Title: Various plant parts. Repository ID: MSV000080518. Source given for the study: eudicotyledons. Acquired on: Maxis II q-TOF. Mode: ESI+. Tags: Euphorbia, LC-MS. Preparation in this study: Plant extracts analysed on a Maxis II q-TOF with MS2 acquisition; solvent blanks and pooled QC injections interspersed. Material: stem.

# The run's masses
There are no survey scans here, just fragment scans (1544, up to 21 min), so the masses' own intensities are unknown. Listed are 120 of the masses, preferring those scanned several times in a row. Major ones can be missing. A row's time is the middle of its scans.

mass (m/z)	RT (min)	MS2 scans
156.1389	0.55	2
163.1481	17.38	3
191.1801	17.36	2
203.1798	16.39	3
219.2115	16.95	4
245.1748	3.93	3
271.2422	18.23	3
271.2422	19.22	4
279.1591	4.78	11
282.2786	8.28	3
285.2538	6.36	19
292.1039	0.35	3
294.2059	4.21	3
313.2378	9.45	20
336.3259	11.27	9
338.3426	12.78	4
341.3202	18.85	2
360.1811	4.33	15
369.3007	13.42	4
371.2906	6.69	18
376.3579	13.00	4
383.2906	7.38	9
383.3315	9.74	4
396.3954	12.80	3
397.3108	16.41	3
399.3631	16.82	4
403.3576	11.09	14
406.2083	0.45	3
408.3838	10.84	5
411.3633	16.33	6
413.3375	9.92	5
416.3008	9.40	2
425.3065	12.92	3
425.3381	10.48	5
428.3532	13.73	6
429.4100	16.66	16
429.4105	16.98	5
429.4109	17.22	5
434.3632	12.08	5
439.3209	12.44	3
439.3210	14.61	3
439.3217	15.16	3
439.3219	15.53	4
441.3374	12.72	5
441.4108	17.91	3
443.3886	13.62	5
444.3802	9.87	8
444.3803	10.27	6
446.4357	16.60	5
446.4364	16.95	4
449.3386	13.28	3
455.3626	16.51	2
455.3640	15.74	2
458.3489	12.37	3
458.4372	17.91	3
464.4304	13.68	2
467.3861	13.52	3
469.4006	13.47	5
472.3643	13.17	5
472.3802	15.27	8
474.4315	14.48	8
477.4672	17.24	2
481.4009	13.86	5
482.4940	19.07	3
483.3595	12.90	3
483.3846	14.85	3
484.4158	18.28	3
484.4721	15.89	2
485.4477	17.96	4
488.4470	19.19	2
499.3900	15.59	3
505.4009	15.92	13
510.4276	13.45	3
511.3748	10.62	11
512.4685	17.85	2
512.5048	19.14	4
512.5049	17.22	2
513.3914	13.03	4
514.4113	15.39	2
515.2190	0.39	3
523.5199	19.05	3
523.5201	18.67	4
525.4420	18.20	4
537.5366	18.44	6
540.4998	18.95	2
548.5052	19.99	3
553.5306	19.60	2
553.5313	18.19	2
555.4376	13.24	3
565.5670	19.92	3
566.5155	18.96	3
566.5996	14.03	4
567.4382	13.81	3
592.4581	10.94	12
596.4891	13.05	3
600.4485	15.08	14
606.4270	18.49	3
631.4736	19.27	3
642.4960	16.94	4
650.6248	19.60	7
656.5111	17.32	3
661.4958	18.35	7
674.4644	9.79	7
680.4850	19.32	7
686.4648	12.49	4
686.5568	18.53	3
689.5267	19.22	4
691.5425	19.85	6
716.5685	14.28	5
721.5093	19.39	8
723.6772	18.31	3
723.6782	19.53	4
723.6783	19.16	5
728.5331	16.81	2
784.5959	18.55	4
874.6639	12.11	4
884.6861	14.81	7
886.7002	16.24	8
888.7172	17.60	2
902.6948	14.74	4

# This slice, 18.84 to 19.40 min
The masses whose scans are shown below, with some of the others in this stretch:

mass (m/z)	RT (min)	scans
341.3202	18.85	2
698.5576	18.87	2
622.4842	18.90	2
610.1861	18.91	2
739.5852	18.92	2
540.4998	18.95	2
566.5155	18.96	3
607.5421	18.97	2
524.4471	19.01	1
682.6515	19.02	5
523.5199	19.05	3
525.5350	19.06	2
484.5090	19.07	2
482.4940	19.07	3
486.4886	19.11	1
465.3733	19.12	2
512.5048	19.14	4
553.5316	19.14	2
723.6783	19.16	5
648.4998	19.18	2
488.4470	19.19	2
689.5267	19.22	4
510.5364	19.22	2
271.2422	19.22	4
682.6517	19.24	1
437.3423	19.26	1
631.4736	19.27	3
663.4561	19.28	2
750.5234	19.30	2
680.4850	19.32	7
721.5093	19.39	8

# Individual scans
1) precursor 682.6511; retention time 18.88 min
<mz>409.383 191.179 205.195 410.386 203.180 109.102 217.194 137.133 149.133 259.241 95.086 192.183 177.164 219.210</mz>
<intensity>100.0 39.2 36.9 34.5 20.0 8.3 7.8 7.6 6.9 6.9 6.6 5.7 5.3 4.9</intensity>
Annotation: Ion C46H84NO2+, likely [M+NH4]+ of C46H80O2; structure open. (p = 0.94).
Assigned peaks:
  95.086 C7H11+
  109.102 C8H13+
  137.133 C10H17+
  177.164 C13H21+
  191.179 C14H23+
  203.180 C15H23+
  205.195 C15H25+
  217.194 C16H25+
  219.210 C16H27+
  259.241 C19H31+
  409.383 C30H49+

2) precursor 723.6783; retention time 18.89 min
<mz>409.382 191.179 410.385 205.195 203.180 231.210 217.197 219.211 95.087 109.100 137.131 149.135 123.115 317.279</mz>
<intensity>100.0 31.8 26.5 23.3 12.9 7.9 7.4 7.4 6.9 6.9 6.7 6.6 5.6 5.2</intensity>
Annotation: Ion formula C48H87N2O2+; adduct and structure open. This ion alone may not settle the call. (p = 0.91).
Assigned peaks:
  109.100 C8H13+
  191.179 C14H23+
  203.180 C15H23+
  205.195 C15H25+
  219.211 C16H27+
  231.210 C17H27+
  409.382 C30H49+

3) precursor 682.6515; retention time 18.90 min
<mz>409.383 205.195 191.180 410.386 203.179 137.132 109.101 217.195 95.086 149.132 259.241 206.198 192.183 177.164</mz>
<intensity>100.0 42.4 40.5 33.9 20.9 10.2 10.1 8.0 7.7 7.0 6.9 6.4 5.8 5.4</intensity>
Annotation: Ion C46H84NO2+, likely [M+NH4]+ of C46H80O2; structure open. (p = 0.94).
Assigned peaks:
  95.086 C7H11+
  109.101 C8H13+
  137.132 C10H17+
  177.164 C13H21+
  191.180 C14H23+
  203.179 C15H23+
  205.195 C15H25+
  217.195 C16H25+
  259.241 C19H31+
  409.383 C30H49+

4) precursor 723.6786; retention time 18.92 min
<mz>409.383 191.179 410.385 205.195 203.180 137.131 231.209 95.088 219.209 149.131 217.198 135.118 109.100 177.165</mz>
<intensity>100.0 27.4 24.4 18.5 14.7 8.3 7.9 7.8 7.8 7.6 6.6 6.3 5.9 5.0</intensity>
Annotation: Ion formula C48H87N2O2+; adduct and structure open. This ion alone may not settle the call. (p = 0.90).
Assigned peaks:
  109.100 C8H13+
  137.131 C10H17+
  191.179 C14H23+
  203.180 C15H23+
  205.195 C15H25+
  219.209 C16H27+
  231.209 C17H27+
  409.383 C30H49+

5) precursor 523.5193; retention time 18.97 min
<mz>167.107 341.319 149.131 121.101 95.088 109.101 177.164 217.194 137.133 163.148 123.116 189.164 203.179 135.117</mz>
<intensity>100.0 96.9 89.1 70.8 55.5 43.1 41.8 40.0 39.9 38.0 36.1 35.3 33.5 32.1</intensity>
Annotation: Ion formula C33H67N2O2+; adduct and structure open. This ion alone may not settle the call. (p = 0.93).
Assigned peaks:
  109.101 C8H13+
  137.133 C10H17+
  167.107 C10H15O2+
  177.164 C13H21+
  189.164 C14H21+
  203.179 C15H23+
  217.194 C16H25+

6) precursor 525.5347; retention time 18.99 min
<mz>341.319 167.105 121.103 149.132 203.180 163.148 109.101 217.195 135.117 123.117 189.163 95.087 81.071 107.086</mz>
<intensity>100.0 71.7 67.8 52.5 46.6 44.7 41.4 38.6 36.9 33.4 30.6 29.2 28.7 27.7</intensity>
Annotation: Ion formula C33H69N2O2+; adduct and structure open. This ion alone may not settle the call. (p = 0.95).
Assigned peaks:
  107.086 C8H11+
  109.101 C8H13+
  167.105 C10H15O2+
  189.163 C14H21+
  203.180 C15H23+
  217.195 C16H25+

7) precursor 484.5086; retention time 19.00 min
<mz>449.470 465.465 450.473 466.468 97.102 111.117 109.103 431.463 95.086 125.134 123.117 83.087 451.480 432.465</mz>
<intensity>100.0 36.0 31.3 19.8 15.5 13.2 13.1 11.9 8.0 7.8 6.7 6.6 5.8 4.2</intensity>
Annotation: Ion C31H66NO2+, likely [M+NH4]+ of C31H62O2; structure open. (p = 0.96). Class: Fatty Acyls.
Assigned peaks:
  95.086 C7H11+
  97.102 C7H13+
  111.117 C8H15+
  125.134 C9H17+
  431.463 C31H59+ (loss of 2 H2O + NH3)
  449.470 C31H61O+ (loss of H2O + NH3)

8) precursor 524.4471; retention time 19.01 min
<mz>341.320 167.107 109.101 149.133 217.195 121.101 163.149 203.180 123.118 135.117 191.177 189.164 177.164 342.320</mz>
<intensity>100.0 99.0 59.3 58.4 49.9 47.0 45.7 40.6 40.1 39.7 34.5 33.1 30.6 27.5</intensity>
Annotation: Ranked ion formulas (unconfirmed): C35H58NO2+, score 0.74. Assuming C35H58NO2+: peaks explained: 341.320 C25H41+, 217.195 C16H25+, 203.180 C15H23+, 189.164 C14H21+, 177.164 C13H21+, 167.107 C10H15O2+, 109.101 C8H13+. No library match.

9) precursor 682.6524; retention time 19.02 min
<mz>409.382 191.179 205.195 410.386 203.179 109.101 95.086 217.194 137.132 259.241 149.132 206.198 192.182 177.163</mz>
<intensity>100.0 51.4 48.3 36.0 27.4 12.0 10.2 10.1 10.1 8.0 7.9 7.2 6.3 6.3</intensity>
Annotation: Ion C46H84NO2+, likely [M+NH4]+ of C46H80O2; structure open. (p = 0.94).
Assigned peaks:
  95.086 C7H11+
  109.101 C8H13+
  137.132 C10H17+
  177.163 C13H21+
  191.179 C14H23+
  203.179 C15H23+
  205.195 C15H25+
  217.194 C16H25+
  259.241 C19H31+
  409.382 C30H49+

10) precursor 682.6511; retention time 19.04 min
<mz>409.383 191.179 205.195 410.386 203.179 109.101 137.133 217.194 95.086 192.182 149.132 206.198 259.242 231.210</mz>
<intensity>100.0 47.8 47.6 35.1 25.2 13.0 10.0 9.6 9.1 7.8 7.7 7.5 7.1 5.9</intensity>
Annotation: Ion C46H84NO2+, likely [M+NH4]+ of C46H80O2; structure open. (p = 0.94).
Assigned peaks:
  95.086 C7H11+
  109.101 C8H13+
  137.133 C10H17+
  191.179 C14H23+
  203.179 C15H23+
  205.195 C15H25+
  217.194 C16H25+
  231.210 C17H27+
  259.242 C19H31+
  409.383 C30H49+

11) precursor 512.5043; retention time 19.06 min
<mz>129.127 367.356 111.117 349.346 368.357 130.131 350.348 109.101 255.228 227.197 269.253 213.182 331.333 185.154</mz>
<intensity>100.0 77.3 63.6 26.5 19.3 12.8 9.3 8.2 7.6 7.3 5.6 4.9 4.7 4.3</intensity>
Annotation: Tentative composition C32H66NO3+. (p = 0.81).
Assigned peaks:
  109.101 C8H13+
  111.117 C8H15+
  129.127 C8H17O+
  185.154 C11H21O2+
  367.356 C24H47O2+

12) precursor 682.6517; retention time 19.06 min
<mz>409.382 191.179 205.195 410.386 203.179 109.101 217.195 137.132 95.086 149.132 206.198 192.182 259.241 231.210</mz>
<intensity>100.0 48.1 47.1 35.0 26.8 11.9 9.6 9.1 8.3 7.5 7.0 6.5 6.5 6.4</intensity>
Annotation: Ion C46H84NO2+, likely [M+NH4]+ of C46H80O2; structure open. (p = 0.94).
Assigned peaks:
  95.086 C7H11+
  109.101 C8H13+
  137.132 C10H17+
  191.179 C14H23+
  203.179 C15H23+
  205.195 C15H25+
  217.195 C16H25+
  231.210 C17H27+
  259.241 C19H31+
  409.382 C30H49+

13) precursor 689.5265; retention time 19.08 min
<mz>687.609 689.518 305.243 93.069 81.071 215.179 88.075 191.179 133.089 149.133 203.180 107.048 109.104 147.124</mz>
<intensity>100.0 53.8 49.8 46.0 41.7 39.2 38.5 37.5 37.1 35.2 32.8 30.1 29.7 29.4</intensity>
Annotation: By mass alone: 147.124 C5H15N4O+, 88.075 C4H10NO+. Formula: undetermined. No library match.

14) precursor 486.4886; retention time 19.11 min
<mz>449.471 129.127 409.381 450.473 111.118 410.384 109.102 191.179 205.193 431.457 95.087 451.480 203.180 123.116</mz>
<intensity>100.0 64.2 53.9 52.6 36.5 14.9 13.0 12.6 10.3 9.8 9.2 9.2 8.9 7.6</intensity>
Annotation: Tentative composition C30H64NO3+. This scan alone may not settle the call.

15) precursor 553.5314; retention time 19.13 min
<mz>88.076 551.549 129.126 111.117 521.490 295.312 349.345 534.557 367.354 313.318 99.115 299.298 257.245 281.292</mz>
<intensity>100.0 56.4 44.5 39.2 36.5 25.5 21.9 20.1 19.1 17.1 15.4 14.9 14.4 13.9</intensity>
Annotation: Tentative composition C34H69N2O3+. This ion alone may not settle the call. (p = 0.77).
Assigned peaks:
  88.076 C4H10NO+
  111.117 C8H15+
  129.126 C8H17O+
  295.312 C19H39N2+
  349.345 C24H45O+

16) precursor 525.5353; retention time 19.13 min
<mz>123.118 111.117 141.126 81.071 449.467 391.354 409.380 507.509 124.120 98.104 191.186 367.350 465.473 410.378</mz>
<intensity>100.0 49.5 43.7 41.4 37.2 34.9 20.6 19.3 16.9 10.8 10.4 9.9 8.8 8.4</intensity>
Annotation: Ion formula C33H69N2O2+; adduct and structure open. This ion alone may not settle the call. (p = 0.94).
Assigned peaks:
  81.071 C6H9+
  111.117 C8H15+
  141.126 C9H17O+

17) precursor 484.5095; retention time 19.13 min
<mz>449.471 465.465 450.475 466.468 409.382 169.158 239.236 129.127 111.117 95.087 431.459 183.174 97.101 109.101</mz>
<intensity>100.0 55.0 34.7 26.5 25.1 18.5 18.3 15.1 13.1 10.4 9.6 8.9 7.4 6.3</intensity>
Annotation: Ion C31H66NO2+, likely [M+NH4]+ of C31H62O2; structure open. (p = 0.95). Class: Fatty Acyls.
Assigned peaks:
  97.101 C7H13+
  109.101 C8H13+
  111.117 C8H15+
  129.127 C8H17O+
  169.158 C11H21O+
  183.174 C12H23O+
  239.236 C16H31O+
  431.459 C31H59+ (loss of 2 H2O + NH3)
  449.471 C31H61O+ (loss of H2O + NH3)

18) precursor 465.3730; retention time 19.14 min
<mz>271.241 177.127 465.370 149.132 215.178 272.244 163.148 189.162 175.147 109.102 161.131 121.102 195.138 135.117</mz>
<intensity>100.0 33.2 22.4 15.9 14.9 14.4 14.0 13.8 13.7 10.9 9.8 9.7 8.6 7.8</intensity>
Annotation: Tentative composition C32H49O2+. (p = 0.62).
Assigned peaks:
  109.102 C8H13+
  175.147 C13H19+
  177.127 C12H17O+
  189.162 C14H21+
  195.138 C12H19O2+
  271.241 C20H31+
  465.370 C32H49O2+ (precursor)

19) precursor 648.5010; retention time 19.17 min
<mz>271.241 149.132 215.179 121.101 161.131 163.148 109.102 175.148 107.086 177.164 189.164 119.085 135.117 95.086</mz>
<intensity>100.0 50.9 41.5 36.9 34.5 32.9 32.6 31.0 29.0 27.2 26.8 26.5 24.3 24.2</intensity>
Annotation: Ion C42H66NO4+, likely [M+NH4]+ of C42H62O4; structure open. (p = 0.98).
Structure candidates for C42H62O4 [M+NH4]+, most likely first:
  C=CC1(C)CCC2C(=CCC3C(C)(COC(=O)C(=O)OCC4(C)CCCC5(C)C6CCC(C)(C=C)CC6=CCC45)CCCC23C)C1 (in silico): 0.13
  something else: 0.87
Assigned peaks:
  95.086 C7H11+
  107.086 C8H11+
  109.102 C8H13+
  119.085 C9H11+
  161.131 C12H17+
  175.148 C13H19+
  177.164 C13H21+
  189.164 C14H21+
  215.179 C16H23+
  271.241 C20H31+

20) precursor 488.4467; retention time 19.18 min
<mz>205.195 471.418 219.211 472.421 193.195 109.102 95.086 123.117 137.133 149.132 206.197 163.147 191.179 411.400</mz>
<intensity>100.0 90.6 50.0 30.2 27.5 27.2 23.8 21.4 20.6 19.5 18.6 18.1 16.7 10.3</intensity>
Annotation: Ion formula C32H58NO2+; adduct and structure open. (p = 1.00).
Assigned peaks:
  95.086 C7H11+
  109.102 C8H13+
  137.133 C10H17+
  191.179 C14H23+
  193.195 C14H25+
  205.195 C15H25+
  219.211 C16H27+
  411.400 C30H51+ (loss of C2H7NO2)
  471.418 C32H55O2+ (loss of NH3)

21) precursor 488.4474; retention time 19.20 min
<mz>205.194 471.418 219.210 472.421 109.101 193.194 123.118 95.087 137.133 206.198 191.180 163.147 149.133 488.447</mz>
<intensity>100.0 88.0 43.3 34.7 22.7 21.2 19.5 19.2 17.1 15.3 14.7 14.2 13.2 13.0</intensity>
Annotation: Ion formula C32H58NO2+; adduct and structure open. (p = 1.00).
Assigned peaks:
  95.087 C7H11+
  109.101 C8H13+
  137.133 C10H17+
  191.180 C14H23+
  193.194 C14H25+
  205.194 C15H25+
  219.210 C16H27+
  471.418 C32H55O2+ (loss of NH3)
  488.447 C32H58NO2+ (precursor)

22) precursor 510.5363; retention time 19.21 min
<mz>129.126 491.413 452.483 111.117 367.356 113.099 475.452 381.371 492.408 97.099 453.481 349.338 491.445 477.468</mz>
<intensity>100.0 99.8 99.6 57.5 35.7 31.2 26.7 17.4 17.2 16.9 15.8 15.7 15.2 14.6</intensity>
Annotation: By mass alone: 111.117 C8H15+. Formula: undetermined. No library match.

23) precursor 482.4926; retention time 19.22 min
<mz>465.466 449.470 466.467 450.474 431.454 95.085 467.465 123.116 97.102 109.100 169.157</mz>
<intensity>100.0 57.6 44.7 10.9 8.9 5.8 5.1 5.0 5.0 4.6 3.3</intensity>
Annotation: Ion C31H64NO2+, likely [M+NH4]+ of C31H60O2; structure open.

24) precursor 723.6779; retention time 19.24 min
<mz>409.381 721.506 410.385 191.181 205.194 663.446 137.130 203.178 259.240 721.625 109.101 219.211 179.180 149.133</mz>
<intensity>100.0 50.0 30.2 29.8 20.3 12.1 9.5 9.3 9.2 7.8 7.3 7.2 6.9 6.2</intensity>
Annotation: Tentative composition C48H87N2O2+. This ion alone may not settle the call. (p = 0.56).
Assigned peaks:
  109.101 C8H13+
  179.180 C13H23+
  191.181 C14H23+
  203.178 C15H23+
  205.194 C15H25+
  219.211 C16H27+
  259.240 C19H31+

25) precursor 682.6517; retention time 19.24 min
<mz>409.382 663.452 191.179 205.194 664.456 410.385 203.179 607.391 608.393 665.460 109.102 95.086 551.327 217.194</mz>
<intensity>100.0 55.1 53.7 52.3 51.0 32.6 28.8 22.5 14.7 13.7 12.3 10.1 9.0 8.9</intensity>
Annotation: Ion C46H84NO2+, likely [M+NH4]+ of C46H80O2; structure open. (p = 0.89).
Assigned peaks:
  95.086 C7H11+
  109.102 C8H13+
  191.179 C14H23+
  203.179 C15H23+
  205.194 C15H25+
  217.194 C16H25+
  409.382 C30H49+

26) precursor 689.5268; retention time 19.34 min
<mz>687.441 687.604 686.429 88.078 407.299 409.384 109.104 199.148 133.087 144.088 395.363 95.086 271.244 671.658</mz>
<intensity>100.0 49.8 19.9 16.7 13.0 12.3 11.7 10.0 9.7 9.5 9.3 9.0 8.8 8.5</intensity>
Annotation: By mass alone: 133.087 C6H13O3+, 95.086 C7H11+. Formula: undetermined. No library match.

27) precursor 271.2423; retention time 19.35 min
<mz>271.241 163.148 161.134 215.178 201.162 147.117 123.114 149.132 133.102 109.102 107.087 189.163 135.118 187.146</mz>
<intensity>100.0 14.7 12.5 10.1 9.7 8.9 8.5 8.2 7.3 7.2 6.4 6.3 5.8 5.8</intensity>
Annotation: Ion formula C20H31+; adduct and structure open. This scan alone may not settle the call.

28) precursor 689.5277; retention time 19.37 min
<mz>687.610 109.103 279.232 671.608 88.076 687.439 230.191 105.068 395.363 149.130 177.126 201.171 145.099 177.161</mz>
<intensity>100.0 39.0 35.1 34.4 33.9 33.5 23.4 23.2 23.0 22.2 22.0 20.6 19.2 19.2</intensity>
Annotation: Ion formula C44H69N2O4+; adduct and structure open. This ion alone may not settle the call.

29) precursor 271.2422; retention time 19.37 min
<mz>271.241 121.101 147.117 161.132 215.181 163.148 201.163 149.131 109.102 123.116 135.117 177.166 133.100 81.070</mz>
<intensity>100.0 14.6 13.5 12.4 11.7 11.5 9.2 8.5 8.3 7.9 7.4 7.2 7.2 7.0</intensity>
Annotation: Ion formula C20H31+; adduct and structure open. (p = 1.00).
Assigned peaks:
  81.070 C6H9+
  109.102 C8H13+
  147.117 C11H15+
  161.132 C12H17+
  201.163 C15H21+ (loss of C5H10)
  271.241 C20H31+ (precursor)

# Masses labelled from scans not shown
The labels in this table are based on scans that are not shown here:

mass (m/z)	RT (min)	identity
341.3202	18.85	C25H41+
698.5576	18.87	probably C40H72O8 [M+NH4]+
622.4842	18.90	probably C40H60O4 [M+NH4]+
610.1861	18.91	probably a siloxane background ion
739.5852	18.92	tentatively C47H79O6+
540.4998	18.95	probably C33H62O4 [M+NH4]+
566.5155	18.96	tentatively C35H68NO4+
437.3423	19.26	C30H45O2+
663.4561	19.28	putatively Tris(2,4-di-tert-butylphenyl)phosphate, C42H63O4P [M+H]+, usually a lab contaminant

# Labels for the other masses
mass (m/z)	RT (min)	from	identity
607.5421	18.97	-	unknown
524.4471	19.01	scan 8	unknown
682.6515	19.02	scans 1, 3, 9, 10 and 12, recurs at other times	probably C46H80O2 [M+NH4]+ (perhaps background, or a peak's tail)
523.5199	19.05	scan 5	probably C33H67N2O2+
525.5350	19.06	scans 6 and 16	probably C33H69N2O2+
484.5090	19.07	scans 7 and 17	probably C31H62O2 [M+NH4]+
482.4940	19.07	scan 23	probably C31H60O2 [M+NH4]+
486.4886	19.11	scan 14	tentatively C30H64NO3+
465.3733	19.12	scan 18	tentatively C32H49O2+
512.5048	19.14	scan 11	tentatively C32H66NO3+
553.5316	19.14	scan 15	tentatively C34H69N2O3+
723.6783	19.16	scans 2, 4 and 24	probably C48H87N2O2+
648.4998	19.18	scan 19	probably C42H62O4 [M+NH4]+
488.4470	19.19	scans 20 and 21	C32H58NO2+
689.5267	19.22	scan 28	probably C44H69N2O4+
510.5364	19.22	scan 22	unknown
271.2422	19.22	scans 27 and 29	probably C20H31+
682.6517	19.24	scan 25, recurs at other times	probably C46H80O2 [M+NH4]+ (perhaps background, or a peak's tail)
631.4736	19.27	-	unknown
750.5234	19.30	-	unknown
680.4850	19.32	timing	probably [M+NH4]+ of the molecule that gives 663.4561 (putatively Tris(2,4-di-tert-butylphenyl)phosphate), usually a lab contaminant
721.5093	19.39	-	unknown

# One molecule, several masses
- At 19.28 min, 2 masses probably come from one molecule, putatively Tris(2,4-di-tert-butylphenyl)phosphate (C42H63O4P), usually a lab contaminant: 663.4561 [M+H]+ and 680.4850 [M+NH4]+.